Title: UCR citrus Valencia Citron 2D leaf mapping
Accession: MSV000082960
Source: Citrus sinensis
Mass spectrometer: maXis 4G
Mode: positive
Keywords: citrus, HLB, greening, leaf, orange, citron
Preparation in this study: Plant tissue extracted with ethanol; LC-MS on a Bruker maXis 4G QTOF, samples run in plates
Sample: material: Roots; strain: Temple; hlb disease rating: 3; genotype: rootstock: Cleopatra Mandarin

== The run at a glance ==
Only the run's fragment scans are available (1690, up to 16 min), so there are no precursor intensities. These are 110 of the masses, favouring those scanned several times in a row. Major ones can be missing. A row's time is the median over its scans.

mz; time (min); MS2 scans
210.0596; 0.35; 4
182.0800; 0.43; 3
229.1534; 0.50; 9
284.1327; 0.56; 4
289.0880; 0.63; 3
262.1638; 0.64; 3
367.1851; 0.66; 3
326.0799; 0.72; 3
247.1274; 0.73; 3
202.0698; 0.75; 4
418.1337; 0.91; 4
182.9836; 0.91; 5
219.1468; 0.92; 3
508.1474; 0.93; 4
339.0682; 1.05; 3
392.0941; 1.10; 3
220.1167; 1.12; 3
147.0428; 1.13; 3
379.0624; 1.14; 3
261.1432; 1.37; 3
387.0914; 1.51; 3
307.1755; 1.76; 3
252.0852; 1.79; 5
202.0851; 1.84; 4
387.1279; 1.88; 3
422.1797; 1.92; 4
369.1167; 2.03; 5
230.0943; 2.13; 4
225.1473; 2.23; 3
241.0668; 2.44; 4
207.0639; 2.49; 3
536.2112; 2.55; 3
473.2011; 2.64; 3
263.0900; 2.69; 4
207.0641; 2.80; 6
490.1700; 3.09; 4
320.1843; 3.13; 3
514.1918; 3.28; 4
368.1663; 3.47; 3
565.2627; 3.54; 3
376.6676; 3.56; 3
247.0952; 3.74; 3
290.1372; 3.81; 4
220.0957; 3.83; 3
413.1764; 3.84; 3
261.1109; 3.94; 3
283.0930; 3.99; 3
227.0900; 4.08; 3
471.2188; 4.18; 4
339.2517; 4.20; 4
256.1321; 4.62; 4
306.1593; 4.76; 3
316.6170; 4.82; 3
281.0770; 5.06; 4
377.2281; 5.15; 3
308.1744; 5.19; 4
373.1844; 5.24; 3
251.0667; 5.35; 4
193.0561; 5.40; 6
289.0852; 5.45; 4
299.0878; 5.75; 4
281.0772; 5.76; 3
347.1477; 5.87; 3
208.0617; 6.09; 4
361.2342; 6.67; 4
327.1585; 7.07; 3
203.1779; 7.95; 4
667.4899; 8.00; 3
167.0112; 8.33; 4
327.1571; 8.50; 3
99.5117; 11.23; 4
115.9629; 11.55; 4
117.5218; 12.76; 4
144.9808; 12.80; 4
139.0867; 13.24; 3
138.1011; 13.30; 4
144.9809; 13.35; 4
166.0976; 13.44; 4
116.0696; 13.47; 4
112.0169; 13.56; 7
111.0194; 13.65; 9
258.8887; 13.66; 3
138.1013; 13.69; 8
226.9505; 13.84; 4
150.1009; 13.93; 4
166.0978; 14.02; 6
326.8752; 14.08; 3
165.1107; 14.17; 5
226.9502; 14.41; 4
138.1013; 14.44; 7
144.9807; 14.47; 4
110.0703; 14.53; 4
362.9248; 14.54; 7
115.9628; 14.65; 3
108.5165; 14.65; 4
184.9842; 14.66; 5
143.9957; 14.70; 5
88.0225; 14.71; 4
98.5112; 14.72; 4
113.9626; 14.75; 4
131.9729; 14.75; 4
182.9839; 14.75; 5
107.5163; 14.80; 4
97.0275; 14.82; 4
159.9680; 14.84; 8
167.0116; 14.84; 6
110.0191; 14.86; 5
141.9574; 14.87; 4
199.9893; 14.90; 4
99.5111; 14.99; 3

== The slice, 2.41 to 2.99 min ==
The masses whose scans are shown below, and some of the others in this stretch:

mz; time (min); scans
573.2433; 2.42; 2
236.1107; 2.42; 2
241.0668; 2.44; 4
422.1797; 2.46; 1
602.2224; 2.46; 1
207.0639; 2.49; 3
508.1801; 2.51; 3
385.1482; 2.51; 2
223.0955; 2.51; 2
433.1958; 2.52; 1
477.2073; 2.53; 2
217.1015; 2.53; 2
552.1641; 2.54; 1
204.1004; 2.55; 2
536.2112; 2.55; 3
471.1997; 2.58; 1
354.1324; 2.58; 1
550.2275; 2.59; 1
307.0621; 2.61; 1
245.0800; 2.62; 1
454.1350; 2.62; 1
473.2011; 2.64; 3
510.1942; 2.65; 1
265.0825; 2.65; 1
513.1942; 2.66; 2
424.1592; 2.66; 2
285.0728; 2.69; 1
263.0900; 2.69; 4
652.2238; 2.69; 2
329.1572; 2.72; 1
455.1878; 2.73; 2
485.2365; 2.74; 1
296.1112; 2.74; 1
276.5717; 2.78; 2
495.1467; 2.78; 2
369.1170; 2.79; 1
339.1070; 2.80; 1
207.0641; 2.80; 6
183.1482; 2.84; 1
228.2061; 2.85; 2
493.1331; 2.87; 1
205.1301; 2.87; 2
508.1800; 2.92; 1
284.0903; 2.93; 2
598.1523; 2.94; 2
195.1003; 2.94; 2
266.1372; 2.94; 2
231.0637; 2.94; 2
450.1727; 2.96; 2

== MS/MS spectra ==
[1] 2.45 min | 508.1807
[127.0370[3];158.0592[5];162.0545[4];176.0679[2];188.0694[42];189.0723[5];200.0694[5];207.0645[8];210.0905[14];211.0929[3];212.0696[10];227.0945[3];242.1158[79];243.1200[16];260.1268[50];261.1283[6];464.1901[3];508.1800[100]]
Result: Ion C24H30NO11+, likely [M+H]+ of C24H29NO11; structure open.

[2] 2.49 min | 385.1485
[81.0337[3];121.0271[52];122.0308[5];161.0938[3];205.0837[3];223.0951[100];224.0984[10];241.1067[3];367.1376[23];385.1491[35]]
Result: Ion formula C18H25O9+; adduct and structure open.

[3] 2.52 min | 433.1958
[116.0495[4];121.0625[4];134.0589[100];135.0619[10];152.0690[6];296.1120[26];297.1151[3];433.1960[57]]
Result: Ion C22H29N2O7+, likely [M+H]+ of C22H28N2O7; structure open.
Structure candidates for C22H28N2O7 [M+H]+, most likely first:
- 0.19 CNc1ccccc1C(=O)OCC1OC(Oc2ccc(CCN)cc2)C(O)C(O)C1O (in silico)
- 0.81 none of these

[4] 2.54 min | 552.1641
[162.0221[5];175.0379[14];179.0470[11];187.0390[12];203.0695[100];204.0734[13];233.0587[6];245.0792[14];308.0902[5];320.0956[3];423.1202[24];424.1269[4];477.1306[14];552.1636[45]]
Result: Ion C24H30N3O10S+, likely [M+H]+ of C24H29N3O10S; structure open. Likely class: Carboxylic acids and derivatives.
Structure candidates for C24H29N3O10S [M+H]+, most likely first:
- 0.16 CC1(C)Oc2ccc3ccc(=O)oc3c2C(SCC(NC(=O)CCC(N)C(=O)O)C(=O)NCC(=O)O)C1O (in silico)
- 0.84 none of these

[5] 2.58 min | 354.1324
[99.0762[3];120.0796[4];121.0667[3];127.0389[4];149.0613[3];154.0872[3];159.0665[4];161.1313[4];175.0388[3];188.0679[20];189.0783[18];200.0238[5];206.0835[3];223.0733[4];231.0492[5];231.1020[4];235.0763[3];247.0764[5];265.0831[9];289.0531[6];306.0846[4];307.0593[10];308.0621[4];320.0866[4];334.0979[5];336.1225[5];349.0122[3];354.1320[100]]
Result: Precursor loses H2O to 336.1225. Ion formula C20H20NO5+; adduct and structure open.

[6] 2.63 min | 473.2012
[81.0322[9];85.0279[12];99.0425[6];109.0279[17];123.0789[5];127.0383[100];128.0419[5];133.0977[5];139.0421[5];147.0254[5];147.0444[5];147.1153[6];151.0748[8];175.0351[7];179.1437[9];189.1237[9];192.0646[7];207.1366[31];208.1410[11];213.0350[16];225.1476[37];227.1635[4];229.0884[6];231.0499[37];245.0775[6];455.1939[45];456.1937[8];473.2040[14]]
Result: Ion formula C22H33O11+; adduct and structure open.

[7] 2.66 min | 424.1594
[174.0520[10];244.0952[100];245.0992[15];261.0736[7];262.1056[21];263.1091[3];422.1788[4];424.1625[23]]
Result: Ion C20H26NO9+, likely [M+H]+ of C20H25NO9; structure open. Likely class: Quinolines and derivatives.

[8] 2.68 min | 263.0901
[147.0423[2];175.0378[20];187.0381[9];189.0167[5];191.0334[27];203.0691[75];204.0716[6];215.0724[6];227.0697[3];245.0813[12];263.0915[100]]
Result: [M+H]+, C14H14O5, CC1(C)Oc2ccc3ccc(=O)oc3c2C(O)C1O, Khellactone [level 2]. Class: Phenylpropanoids and polyketides / Coumarins and derivatives.

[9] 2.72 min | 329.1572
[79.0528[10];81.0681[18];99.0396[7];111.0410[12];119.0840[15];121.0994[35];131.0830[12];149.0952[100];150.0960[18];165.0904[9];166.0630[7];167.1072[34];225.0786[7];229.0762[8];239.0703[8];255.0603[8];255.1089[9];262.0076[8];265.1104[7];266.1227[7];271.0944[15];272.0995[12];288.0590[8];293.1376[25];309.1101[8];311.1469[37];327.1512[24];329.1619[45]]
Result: Precursor loses H2O to 311.1469, C6H12O6 to 149.0952. Ion C16H25O7+, likely [M+H]+ of C16H24O7; structure open.

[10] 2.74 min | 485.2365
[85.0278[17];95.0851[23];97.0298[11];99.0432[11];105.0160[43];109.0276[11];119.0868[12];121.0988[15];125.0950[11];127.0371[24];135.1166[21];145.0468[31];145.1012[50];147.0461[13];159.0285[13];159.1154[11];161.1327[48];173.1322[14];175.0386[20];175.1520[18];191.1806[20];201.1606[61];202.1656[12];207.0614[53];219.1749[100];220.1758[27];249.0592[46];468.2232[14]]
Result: Precursor loses C12H20O10 to 161.1327. Ion formula probably C24H37O10+. A better scan would help confirm this.

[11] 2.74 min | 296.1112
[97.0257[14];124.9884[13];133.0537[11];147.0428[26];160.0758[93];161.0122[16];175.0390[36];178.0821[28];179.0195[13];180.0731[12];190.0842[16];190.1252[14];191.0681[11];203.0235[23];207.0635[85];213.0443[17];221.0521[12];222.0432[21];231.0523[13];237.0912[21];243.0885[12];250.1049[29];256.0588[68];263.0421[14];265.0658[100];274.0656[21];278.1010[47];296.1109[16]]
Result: Precursor loses H2O to 278.1010, CH2O2 to 250.1049. Ion C14H18NO6+, likely [M+H]+ of C14H17NO6; structure open.

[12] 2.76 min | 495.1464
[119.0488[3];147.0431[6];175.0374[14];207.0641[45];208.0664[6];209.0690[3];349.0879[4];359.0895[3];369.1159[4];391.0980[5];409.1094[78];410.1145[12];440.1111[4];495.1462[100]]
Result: [M+Na]+ of C21H28O12; probably COc1cc(C=CC(=O)OCC2OC(OC(C)(C)C(=O)O)C(O)C(O)C2O)cc(OC)c1O or a near isomer. Likely class: Cinnamic acids and derivatives.

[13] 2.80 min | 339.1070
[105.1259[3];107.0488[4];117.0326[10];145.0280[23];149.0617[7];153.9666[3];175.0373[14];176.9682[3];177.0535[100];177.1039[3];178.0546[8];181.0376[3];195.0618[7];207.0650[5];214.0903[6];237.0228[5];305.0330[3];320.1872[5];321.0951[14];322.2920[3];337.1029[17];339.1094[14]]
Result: Precursor loses H2O to 321.0951. Ion formula probably C16H19O8+.

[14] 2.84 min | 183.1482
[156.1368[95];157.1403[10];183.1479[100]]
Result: Ion C10H19N2O+, likely [M+H]+ of C10H18N2O; structure open.

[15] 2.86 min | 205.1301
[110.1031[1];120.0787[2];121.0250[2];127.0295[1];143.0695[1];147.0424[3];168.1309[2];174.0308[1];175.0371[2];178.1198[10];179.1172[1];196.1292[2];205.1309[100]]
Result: Elutes with scan 14, and the two masses fit one molecule, C10H18N2O, as [M+H]+ there and [M+Na]+ here. So this ion is probably C10H18N2NaO+.

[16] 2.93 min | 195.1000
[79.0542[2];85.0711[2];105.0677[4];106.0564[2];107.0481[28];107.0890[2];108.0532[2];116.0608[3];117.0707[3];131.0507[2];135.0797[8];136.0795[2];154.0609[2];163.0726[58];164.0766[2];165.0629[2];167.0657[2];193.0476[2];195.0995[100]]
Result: Precursor loses C2H4O2 to 135.0797. Ion formula C11H15O3+; adduct and structure open. A better scan would help confirm this.

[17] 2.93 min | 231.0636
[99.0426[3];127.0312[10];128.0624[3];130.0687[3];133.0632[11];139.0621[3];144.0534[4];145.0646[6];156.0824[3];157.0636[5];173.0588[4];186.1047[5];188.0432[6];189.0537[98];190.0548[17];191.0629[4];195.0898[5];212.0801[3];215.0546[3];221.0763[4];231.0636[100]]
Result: Precursor loses C2H2O to 189.0537. Ion C13H11O4+, likely [M+H]+ of C13H10O4; structure open.

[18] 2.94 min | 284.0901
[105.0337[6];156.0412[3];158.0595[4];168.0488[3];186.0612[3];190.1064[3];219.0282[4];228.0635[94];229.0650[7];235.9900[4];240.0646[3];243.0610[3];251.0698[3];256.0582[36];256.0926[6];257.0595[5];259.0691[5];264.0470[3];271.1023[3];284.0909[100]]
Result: Precursor loses C2H4 to 256.0582. Ion formula probably C16H14NO4+. A better scan would help confirm this.

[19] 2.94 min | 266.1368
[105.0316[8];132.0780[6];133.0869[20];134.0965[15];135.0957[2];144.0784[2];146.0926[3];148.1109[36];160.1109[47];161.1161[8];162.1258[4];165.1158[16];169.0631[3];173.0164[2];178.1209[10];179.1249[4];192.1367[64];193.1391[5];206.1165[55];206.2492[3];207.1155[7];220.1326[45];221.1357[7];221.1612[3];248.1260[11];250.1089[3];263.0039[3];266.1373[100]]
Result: Level 3: C14H19NO4 | [M+H]+ | COCC(=O)N(c1c(C)cccc1C)C(C)C(=O)O or isomer

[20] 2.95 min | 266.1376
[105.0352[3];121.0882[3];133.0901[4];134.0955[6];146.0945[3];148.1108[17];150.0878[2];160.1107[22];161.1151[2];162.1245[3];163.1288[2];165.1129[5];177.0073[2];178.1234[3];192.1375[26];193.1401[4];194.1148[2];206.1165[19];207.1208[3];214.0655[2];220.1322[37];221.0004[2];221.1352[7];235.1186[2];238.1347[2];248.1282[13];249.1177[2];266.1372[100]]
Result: [M+H]+ of C14H19NO4; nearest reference C(=O)(O)C(C)N(C(=O)COC)c1c(C)cccc1C, or a close isomer.

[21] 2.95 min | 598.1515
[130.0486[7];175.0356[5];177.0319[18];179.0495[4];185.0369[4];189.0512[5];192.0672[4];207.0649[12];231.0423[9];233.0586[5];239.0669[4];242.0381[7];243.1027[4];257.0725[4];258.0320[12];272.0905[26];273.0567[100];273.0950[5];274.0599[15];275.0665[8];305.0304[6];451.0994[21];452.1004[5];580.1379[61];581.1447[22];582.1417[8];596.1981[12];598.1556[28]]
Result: Small ions: 130.0486 C5H8NO3+. Ranked ion formulas (unconfirmed): C27H29NNaO13+, score 0.39. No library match.

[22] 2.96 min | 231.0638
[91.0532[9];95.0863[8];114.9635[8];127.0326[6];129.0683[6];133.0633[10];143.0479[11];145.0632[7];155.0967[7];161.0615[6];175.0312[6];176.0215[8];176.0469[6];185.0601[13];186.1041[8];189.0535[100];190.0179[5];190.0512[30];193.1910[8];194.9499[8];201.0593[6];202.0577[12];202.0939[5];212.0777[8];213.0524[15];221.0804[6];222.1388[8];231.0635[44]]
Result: Ion formula C13H11O4+; adduct and structure open.

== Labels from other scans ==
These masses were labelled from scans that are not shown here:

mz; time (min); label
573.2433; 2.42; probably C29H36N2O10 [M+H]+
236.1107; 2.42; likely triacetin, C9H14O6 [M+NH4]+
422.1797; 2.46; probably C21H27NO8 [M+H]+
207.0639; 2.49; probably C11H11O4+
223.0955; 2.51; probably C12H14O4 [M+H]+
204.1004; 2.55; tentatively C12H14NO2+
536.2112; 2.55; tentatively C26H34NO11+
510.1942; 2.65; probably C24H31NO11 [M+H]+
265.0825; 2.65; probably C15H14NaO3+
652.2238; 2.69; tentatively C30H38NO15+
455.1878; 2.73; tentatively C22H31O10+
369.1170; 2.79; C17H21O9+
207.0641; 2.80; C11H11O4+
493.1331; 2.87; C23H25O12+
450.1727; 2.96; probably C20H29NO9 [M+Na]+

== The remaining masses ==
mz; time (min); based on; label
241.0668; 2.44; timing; probably [M+Na]+ of the molecule that gives 236.1107 (likely triacetin)
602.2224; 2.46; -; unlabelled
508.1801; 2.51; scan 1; probably C24H29NO11 [M+H]+
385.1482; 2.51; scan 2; C18H25O9+
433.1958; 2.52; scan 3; probably C22H28N2O7 [M+H]+
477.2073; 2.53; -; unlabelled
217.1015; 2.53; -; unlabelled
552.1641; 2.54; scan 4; probably C24H29N3O10S [M+H]+
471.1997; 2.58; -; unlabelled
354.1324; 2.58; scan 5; probably C20H20NO5+
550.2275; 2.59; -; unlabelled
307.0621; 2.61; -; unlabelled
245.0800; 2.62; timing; probably [M+H-H2O]+ of the molecule that gives 263.0900 (putatively Khellactone)
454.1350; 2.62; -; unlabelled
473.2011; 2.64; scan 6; C22H33O11+
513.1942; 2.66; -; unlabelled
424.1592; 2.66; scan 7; probably C20H25NO9 [M+H]+
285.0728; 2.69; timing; probably [M+Na]+ of the molecule that gives 263.0900 (putatively Khellactone)
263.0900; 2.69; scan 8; putatively Khellactone, C14H14O5 [M+H]+
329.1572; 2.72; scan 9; probably C16H24O7 [M+H]+
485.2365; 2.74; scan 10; tentatively C24H37O10+
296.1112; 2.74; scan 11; probably C14H17NO6 [M+H]+
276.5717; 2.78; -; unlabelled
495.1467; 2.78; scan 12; likely COc1cc(C=CC(=O)OCC2OC(OC(C)(C)C(=O)O)C(O)C(O)C2O)cc(OC)c1O or an isomer, C21H28O12 [M+Na]+
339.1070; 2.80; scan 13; tentatively C16H19O8+
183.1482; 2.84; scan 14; probably C10H18N2O [M+H]+
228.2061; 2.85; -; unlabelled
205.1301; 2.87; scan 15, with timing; probably [M+Na]+ of the molecule that gives 183.1482 (C10H18N2O)
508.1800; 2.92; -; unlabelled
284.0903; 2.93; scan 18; tentatively C16H14NO4+
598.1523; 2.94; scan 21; unlabelled
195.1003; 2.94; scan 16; probably C11H15O3+
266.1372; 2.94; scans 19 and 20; tentatively COCC(=O)N(c1c(C)cccc1C)C(C)C(=O)O or an isomer, C14H19NO4 [M+H]+
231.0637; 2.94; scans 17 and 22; probably C13H10O4 [M+H]+

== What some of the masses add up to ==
- At 2.42 min, 2 masses probably come from one molecule, likely triacetin (C9H14O6): 236.1107 [M+NH4]+ and 241.0668 [M+Na]+.
- At 2.69 min, 3 masses probably come from one molecule, putatively Khellactone (C14H14O5): 263.0900 [M+H]+, 285.0728 [M+Na]+ and 245.0800 [M+H-H2O]+.
- At 2.84 min, 2 masses probably come from one molecule, C10H18N2O: 183.1482 [M+H]+ and 205.1301 [M+Na]+.